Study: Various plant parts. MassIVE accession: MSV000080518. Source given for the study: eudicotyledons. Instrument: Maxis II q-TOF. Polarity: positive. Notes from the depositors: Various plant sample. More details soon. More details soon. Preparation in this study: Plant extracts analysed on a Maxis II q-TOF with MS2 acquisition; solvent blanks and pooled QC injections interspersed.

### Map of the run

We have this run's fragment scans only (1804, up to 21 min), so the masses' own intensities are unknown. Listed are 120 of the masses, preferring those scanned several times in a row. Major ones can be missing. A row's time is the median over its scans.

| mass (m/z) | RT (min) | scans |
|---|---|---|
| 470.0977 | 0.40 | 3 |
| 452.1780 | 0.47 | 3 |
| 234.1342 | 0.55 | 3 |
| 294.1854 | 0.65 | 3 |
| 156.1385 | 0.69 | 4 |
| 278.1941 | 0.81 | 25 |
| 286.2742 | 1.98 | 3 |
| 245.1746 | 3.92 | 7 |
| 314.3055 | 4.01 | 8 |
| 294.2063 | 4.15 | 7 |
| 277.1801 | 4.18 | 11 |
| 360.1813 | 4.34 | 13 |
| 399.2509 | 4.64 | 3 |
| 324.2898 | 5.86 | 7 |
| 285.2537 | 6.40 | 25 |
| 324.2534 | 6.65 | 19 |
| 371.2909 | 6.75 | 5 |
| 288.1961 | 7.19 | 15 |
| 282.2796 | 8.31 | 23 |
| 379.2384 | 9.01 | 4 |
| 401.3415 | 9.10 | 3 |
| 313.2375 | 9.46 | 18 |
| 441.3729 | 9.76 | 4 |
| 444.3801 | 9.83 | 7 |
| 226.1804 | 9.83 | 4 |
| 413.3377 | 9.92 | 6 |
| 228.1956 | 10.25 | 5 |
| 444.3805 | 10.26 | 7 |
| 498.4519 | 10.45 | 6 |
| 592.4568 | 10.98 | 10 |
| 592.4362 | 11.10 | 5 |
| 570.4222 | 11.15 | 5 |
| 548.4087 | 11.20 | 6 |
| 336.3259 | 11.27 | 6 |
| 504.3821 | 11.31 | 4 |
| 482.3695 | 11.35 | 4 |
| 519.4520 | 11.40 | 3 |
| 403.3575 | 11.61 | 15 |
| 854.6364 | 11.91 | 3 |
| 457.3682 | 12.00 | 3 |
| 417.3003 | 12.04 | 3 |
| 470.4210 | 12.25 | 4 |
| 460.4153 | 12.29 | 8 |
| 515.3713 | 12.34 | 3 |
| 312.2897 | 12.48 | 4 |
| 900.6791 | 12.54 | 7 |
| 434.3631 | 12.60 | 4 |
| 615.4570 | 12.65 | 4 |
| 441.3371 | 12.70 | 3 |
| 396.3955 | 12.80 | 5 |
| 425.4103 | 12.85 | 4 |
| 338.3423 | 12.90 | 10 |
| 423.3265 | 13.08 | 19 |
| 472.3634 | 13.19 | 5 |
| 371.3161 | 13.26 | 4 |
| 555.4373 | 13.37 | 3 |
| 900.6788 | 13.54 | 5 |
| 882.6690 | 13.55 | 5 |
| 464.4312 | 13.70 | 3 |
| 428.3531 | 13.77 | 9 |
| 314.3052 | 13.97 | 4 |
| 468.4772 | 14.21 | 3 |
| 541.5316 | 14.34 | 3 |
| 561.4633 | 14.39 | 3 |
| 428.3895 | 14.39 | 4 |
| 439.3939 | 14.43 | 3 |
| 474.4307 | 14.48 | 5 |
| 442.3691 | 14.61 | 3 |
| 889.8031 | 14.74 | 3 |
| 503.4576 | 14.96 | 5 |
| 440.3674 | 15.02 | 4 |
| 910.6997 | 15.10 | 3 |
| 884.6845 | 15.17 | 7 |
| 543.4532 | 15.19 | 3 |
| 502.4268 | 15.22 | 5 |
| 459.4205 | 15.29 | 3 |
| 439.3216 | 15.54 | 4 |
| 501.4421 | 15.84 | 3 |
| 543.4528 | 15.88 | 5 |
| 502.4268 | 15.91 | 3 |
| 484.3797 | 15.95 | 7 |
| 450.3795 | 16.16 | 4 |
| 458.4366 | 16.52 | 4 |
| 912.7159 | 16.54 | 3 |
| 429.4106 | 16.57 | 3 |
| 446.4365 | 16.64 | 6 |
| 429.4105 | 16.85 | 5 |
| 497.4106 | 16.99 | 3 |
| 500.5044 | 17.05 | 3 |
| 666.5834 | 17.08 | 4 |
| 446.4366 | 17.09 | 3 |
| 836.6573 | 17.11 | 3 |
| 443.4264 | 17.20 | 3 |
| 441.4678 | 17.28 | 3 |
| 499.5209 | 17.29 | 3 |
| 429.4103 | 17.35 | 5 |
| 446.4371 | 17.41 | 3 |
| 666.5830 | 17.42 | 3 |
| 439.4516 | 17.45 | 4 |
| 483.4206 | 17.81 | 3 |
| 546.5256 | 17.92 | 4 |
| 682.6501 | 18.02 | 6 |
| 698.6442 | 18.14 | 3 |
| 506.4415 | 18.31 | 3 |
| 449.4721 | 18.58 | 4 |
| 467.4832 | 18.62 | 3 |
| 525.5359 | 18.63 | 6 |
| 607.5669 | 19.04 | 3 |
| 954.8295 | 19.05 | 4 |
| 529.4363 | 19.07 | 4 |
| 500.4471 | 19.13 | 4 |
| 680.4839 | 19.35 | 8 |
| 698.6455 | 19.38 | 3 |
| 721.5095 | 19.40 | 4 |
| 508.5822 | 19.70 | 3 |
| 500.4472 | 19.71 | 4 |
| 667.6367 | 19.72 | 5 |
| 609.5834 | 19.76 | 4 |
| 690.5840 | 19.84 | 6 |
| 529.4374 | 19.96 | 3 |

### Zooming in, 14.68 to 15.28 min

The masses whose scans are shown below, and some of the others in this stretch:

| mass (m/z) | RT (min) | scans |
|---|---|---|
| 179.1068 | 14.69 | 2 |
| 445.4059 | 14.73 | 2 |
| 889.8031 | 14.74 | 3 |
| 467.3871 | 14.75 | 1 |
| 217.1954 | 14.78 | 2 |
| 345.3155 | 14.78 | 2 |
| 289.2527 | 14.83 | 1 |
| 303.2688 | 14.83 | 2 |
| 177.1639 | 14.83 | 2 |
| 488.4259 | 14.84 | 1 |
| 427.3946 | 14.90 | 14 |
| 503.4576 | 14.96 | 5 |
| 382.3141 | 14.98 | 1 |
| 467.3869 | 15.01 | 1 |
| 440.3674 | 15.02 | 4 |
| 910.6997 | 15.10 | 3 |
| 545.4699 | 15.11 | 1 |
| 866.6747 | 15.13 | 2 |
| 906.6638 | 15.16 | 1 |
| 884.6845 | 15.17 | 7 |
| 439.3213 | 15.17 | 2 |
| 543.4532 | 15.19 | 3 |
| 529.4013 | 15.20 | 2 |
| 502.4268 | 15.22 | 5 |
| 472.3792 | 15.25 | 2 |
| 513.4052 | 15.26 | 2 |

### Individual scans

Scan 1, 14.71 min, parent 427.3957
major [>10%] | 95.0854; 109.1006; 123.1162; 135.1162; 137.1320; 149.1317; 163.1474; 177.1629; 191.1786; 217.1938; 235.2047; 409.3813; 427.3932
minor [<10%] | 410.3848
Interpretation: Composition C30H51O+; not identified further. (p = 1.00). Likely class: Prenol lipids.
Annotated peaks: m/z 95.0854 C7H11+; m/z 109.1006 C8H13+; m/z 177.1629 C13H21+; m/z 217.1938 C16H25+; m/z 235.2047 C16H27O+; m/z 409.3813 C30H49+; m/z 427.3932 precursor

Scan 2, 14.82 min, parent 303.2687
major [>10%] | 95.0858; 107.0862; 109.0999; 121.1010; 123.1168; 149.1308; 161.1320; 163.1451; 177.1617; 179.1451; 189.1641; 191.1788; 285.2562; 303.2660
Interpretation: By mass alone: 161.1320 C12H17+, 107.0862 C8H11+, 95.0858 C7H11+.

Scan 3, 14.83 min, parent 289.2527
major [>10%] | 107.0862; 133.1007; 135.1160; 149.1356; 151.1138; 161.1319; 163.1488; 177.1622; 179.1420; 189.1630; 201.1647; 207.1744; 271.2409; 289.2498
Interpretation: Mass differences fit H2O to 271.2409. By mass alone: 161.1319 C12H17+, 133.1007 C10H13+, 107.0862 C8H11+.

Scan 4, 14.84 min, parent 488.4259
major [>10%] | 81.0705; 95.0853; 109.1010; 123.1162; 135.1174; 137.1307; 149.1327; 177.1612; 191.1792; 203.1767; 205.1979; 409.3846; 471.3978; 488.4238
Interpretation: Mass differences fit NH3 to 471.3978. By mass alone: 109.1010 C8H13+, 95.0853 C7H11+, 81.0705 C6H9+.

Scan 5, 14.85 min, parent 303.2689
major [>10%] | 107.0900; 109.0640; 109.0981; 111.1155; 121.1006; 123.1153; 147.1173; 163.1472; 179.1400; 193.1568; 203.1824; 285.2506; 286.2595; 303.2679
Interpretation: Tentative composition C21H35O+.

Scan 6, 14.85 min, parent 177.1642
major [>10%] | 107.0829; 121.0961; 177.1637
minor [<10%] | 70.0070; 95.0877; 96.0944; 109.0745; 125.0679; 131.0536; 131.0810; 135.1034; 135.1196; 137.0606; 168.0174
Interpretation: Tentative composition C13H21+.

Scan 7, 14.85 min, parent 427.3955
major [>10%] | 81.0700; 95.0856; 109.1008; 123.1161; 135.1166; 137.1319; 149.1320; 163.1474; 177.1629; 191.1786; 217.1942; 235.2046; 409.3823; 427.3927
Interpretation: Composition C30H51O+; not identified further. (p = 1.00).
Annotated peaks: m/z 81.0700 C6H9+; m/z 95.0856 C7H11+; m/z 109.1008 C8H13+; m/z 177.1629 C13H21+; m/z 217.1942 C16H25+; m/z 235.2046 C16H27O+; m/z 409.3823 C30H49+; m/z 427.3927 precursor

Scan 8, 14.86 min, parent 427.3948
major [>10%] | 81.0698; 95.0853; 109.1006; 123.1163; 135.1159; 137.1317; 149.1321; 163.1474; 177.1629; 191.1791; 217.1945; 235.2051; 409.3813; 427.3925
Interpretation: Composition C30H51O+; not identified further. (p = 1.00).
Annotated peaks: m/z 81.0698 C6H9+; m/z 95.0853 C7H11+; m/z 109.1006 C8H13+; m/z 177.1629 C13H21+; m/z 217.1945 C16H25+; m/z 235.2051 C16H27O+; m/z 409.3813 C30H49+; m/z 427.3925 precursor

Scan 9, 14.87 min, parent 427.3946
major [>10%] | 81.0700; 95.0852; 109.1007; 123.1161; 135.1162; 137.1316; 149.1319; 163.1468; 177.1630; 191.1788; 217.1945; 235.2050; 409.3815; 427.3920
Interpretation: Composition C30H51O+; not identified further. (p = 1.00). Likely class: Prenol lipids.
Annotated peaks: m/z 81.0700 C6H9+; m/z 95.0852 C7H11+; m/z 109.1007 C8H13+; m/z 177.1630 C13H21+; m/z 217.1945 C16H25+; m/z 235.2050 C16H27O+; m/z 409.3815 C30H49+; m/z 427.3920 precursor

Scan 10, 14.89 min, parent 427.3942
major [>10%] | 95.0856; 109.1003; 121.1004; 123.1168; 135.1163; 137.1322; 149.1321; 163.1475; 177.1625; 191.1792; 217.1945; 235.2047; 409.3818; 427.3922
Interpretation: Composition C30H51O+; not identified further. (p = 1.00). Likely class: Prenol lipids.
Annotated peaks: m/z 95.0856 C7H11+; m/z 109.1003 C8H13+; m/z 177.1625 C13H21+; m/z 217.1945 C16H25+; m/z 235.2047 C16H27O+; m/z 409.3818 C30H49+; m/z 427.3922 precursor

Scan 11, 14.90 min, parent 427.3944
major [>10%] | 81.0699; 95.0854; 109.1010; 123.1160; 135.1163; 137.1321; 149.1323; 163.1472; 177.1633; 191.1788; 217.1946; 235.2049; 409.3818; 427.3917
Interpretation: Composition C30H51O+; not identified further. (p = 1.00). Likely class: Prenol lipids.
Annotated peaks: m/z 81.0699 C6H9+; m/z 95.0854 C7H11+; m/z 109.1010 C8H13+; m/z 177.1633 C13H21+; m/z 217.1946 C16H25+; m/z 235.2049 C16H27O+; m/z 409.3818 C30H49+; m/z 427.3917 precursor

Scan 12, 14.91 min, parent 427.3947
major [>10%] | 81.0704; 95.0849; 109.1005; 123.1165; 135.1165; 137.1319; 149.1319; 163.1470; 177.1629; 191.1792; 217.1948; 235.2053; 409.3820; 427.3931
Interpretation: Composition C30H51O+; not identified further. (p = 1.00). Likely class: Prenol lipids.
Annotated peaks: m/z 81.0704 C6H9+; m/z 95.0849 C7H11+; m/z 109.1005 C8H13+; m/z 177.1629 C13H21+; m/z 217.1948 C16H25+; m/z 235.2053 C16H27O+; m/z 409.3820 C30H49+; m/z 427.3931 precursor

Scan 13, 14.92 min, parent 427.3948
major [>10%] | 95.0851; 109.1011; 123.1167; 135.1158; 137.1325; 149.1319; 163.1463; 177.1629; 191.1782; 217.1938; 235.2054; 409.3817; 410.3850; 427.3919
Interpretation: Composition C30H51O+; not identified further. (p = 1.00). Likely class: Prenol lipids.
Annotated peaks: m/z 95.0851 C7H11+; m/z 109.1011 C8H13+; m/z 177.1629 C13H21+; m/z 217.1938 C16H25+; m/z 235.2054 C16H27O+; m/z 409.3817 C30H49+; m/z 427.3919 precursor

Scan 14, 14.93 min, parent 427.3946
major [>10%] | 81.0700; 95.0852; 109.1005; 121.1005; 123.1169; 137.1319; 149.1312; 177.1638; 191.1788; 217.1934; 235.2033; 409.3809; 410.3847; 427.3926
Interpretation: Ion C30H51O+, likely [M+H]+ of C30H50O; structure open. (p = 0.74). Likely class: Prenol lipids.
Annotated peaks: m/z 81.0700 C6H9+; m/z 95.0852 C7H11+; m/z 109.1005 C8H13+; m/z 177.1638 C13H21+; m/z 409.3809 C30H49+; m/z 427.3926 precursor

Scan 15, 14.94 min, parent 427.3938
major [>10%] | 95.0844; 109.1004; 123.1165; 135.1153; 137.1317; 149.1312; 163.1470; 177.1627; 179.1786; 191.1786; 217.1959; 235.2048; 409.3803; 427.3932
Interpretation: Ion C30H51O+, likely [M+H]+ of C30H50O; structure open. (p = 0.73). Likely class: Prenol lipids.
Annotated peaks: m/z 109.1004 C8H13+; m/z 177.1627 C13H21+; m/z 179.1786 C13H23+; m/z 217.1959 C16H25+; m/z 235.2048 C16H27O+; m/z 409.3803 C30H49+; m/z 427.3932 precursor

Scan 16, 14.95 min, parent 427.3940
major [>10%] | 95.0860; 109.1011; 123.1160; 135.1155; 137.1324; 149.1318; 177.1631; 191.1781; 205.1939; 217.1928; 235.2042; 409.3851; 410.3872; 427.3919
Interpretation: Ion C30H51O+, likely [M+H]+ of C30H50O; structure open. (p = 0.74). Likely class: Prenol lipids.
Annotated peaks: m/z 95.0860 C7H11+; m/z 109.1011 C8H13+; m/z 177.1631 C13H21+; m/z 205.1939 C15H25+; m/z 235.2042 C16H27O+; m/z 427.3919 precursor

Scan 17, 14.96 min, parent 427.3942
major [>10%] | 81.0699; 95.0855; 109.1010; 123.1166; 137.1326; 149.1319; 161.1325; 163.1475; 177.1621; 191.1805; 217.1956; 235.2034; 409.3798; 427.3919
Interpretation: Ion C30H51O+, likely [M+H]+ of C30H50O; structure open. (p = 0.73). Likely class: Prenol lipids.
Annotated peaks: m/z 81.0699 C6H9+; m/z 95.0855 C7H11+; m/z 109.1010 C8H13+; m/z 161.1325 C12H17+; m/z 217.1956 C16H25+; m/z 427.3919 precursor

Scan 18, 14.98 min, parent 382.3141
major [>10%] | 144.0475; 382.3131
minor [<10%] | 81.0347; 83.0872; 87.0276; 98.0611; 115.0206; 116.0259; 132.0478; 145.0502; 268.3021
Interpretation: Candidate ion formulas, none certain: C23H44NOS+ 0.16.

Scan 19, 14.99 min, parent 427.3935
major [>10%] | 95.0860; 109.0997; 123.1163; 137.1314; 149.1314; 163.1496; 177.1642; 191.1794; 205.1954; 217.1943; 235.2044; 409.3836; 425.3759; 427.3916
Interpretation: Ion C30H51O+, likely [M+H]+ of C30H50O; structure open. (p = 0.72).
Annotated peaks: m/z 95.0860 C7H11+; m/z 177.1642 C13H21+; m/z 205.1954 C15H25+; m/z 217.1943 C16H25+; m/z 235.2044 C16H27O+; m/z 409.3836 C30H49+; m/z 427.3916 precursor

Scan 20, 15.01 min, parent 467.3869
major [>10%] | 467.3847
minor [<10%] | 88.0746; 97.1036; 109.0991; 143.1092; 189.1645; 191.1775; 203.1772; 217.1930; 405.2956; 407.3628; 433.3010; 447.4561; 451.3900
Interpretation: Tentative composition C32H51O2+. This scan alone may not settle the call.

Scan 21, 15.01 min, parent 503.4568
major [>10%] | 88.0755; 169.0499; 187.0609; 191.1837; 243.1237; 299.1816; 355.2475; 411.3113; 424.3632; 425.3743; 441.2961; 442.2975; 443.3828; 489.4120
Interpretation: By mass alone: 88.0755 C4H10NO+.

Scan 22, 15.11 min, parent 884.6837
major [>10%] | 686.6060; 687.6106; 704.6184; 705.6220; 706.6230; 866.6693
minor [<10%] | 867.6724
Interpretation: A weak lead: HexCer 44:3;O5, C50H93NO11, [M+H]+. (p = 0.60).
Annotated peaks: m/z 686.6060 C44H80NO4+; m/z 687.6106 C41H83O7+; m/z 704.6184 C44H82NO5+; m/z 866.6693 C50H92NO10+

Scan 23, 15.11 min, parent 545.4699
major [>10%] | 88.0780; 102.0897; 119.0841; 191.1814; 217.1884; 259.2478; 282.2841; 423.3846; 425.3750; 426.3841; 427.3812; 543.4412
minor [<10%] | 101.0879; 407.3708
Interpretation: No annotation.

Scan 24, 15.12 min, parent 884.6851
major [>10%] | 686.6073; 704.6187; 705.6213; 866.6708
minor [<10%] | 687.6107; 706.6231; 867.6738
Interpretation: A weak lead: HexCer 44:3;O5, C50H93NO11, [M+H]+. (p = 0.60).
Annotated peaks: m/z 686.6073 C44H80NO4+; m/z 704.6187 C44H82NO5+; m/z 866.6708 C50H92NO10+

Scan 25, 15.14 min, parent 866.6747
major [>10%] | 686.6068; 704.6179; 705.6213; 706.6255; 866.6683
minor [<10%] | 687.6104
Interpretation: Appears at about the same time as scan 22, and the two masses fit one molecule, C50H93NO11, as [M+H]+ there and [M+H-H2O]+ here. A weak lead: HexCer 44:3;O5, C50H93NO11, [M+H-H2O]+. (p = 0.50).
Annotated peaks: m/z 686.6068 C44H80NO4+; m/z 704.6179 C44H82NO5+; m/z 705.6213 C41H85O8+; m/z 866.6683 precursor

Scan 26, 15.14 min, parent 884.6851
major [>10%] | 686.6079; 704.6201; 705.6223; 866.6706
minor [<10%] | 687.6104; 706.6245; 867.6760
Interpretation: A weak lead: HexCer 44:3;O5, C50H93NO11, [M+H]+. (p = 0.60).
Annotated peaks: m/z 686.6079 C44H80NO4+; m/z 704.6201 C44H82NO5+; m/z 866.6706 C50H92NO10+

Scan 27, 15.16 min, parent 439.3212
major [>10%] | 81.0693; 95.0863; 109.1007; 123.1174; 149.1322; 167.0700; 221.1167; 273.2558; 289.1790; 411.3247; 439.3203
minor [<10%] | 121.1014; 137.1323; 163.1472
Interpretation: Composition C29H43O3+; not identified further. (p = 1.00).
Annotated peaks: m/z 81.0693 C6H9+; m/z 95.0863 C7H11+; m/z 109.1007 C8H13+; m/z 167.0700 C9H11O3+; m/z 221.1167 C13H17O3+; m/z 273.2558 C20H33+; m/z 289.1790 C18H25O3+; m/z 411.3247 C28H43O2+; m/z 439.3203 precursor

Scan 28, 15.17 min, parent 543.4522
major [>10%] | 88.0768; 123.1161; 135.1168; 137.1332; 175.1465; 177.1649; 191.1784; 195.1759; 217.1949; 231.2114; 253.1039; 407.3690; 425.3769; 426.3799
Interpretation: Not annotated.

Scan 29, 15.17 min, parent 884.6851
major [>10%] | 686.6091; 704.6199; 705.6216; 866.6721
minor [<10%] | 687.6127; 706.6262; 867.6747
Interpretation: A weak lead: HexCer 44:3;O5, C50H93NO11, [M+H]+. (p = 0.60).
Annotated peaks: m/z 686.6091 C44H80NO4+; m/z 704.6199 C44H82NO5+; m/z 866.6721 C50H92NO10+

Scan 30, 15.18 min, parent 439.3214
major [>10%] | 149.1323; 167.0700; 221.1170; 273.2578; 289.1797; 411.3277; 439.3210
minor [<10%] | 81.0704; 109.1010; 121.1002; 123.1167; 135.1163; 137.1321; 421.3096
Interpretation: Composition C29H43O3+; not identified further. (p = 1.00).
Annotated peaks: m/z 81.0704 C6H9+; m/z 109.1010 C8H13+; m/z 167.0700 C9H11O3+; m/z 221.1170 C13H17O3+; m/z 273.2578 C20H33+; m/z 289.1797 C18H25O3+; m/z 421.3096 C29H41O2+; m/z 439.3210 precursor
Chance of each structure for C29H42O3 [M+H]+: CC(C)=CCCC(C)=CCCC(C)=CCCC1(C)CCc2c(C=O)c(O)c(C)c(C)c2O1, p=17%; CC(C)=CCCC(C)=CCCC(C)=CCCC1(C)CCc2c(C)c(OC=O)cc(C)c2O1, p=3%; CC(C)=CCCC(C)=CCCC(C)=CCCC1(C)CCc2c(C)c(O)c(C=O)c(C)c2O1, p=3%; something else, p=77%

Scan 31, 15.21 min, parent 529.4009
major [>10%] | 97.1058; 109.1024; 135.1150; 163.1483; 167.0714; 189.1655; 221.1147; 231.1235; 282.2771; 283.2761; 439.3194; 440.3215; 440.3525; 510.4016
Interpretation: Tentative composition C32H53N2O4+.

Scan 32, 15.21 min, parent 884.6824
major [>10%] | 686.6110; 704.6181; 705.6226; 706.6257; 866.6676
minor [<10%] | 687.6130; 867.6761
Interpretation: A weak lead: HexCer 44:3;O5, C50H93NO11, [M+H]+. (p = 0.60).
Annotated peaks: m/z 686.6110 C44H80NO4+; m/z 704.6181 C44H82NO5+; m/z 866.6676 C50H92NO10+

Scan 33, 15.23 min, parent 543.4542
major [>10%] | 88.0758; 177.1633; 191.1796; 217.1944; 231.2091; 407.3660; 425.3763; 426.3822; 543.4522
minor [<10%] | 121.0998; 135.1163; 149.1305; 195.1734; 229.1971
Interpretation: By mass alone: 88.0758 C4H10NO+. Candidate ion formulas, none certain: C34H59N2O3+ 0.23.

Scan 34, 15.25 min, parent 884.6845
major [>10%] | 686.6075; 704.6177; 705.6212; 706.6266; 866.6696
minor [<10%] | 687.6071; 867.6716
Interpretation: A weak lead: HexCer 44:3;O5, C50H93NO11, [M+H]+. (p = 0.60).
Annotated peaks: m/z 686.6075 C44H80NO4+; m/z 687.6071 C48H79O2+; m/z 704.6177 C44H82NO5+; m/z 866.6696 C50H92NO10+

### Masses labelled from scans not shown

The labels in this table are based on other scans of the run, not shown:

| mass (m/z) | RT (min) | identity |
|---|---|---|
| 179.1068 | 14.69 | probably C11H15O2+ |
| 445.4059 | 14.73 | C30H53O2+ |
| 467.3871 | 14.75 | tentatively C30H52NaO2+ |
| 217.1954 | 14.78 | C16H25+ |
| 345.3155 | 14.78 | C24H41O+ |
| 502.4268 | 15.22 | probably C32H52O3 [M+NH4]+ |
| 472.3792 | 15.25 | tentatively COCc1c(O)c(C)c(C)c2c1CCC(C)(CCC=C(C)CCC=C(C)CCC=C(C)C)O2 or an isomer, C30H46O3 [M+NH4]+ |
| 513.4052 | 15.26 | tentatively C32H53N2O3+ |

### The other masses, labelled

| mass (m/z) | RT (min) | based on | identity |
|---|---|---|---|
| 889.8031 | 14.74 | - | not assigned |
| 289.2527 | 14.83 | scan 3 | not assigned |
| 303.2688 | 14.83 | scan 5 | tentatively C21H35O+ |
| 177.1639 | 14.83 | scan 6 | tentatively C13H21+ |
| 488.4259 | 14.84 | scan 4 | not assigned |
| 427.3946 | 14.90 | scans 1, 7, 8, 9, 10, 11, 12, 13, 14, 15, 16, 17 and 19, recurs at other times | probably C30H50O [M+H]+ (perhaps background, or a peak's tail) |
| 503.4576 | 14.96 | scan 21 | not assigned |
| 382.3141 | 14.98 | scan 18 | not assigned |
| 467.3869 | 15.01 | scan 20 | tentatively C32H51O2+ |
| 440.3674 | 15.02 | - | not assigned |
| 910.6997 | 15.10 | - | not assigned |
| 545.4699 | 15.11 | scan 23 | not assigned |
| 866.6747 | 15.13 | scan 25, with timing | probably [M+H-H2O]+ of the molecule that gives 884.6845 (tentatively HexCer 44:3;O5) |
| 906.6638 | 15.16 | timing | probably [M+Na]+ of the molecule that gives 884.6845 (tentatively HexCer 44:3;O5) |
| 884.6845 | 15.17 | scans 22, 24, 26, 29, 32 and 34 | tentatively HexCer 44:3;O5, C50H93NO11 [M+H]+ |
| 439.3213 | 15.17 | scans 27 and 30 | C29H43O3+ |
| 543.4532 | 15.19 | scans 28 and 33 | not assigned |
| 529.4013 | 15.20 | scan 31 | tentatively C32H53N2O4+ |

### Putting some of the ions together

- At 15.17 min, 3 masses probably come from one molecule, tentatively HexCer 44:3;O5 (C50H93NO11): 884.6845 [M+H]+, 906.6638 [M+Na]+ and 866.6747 [M+H-H2O]+.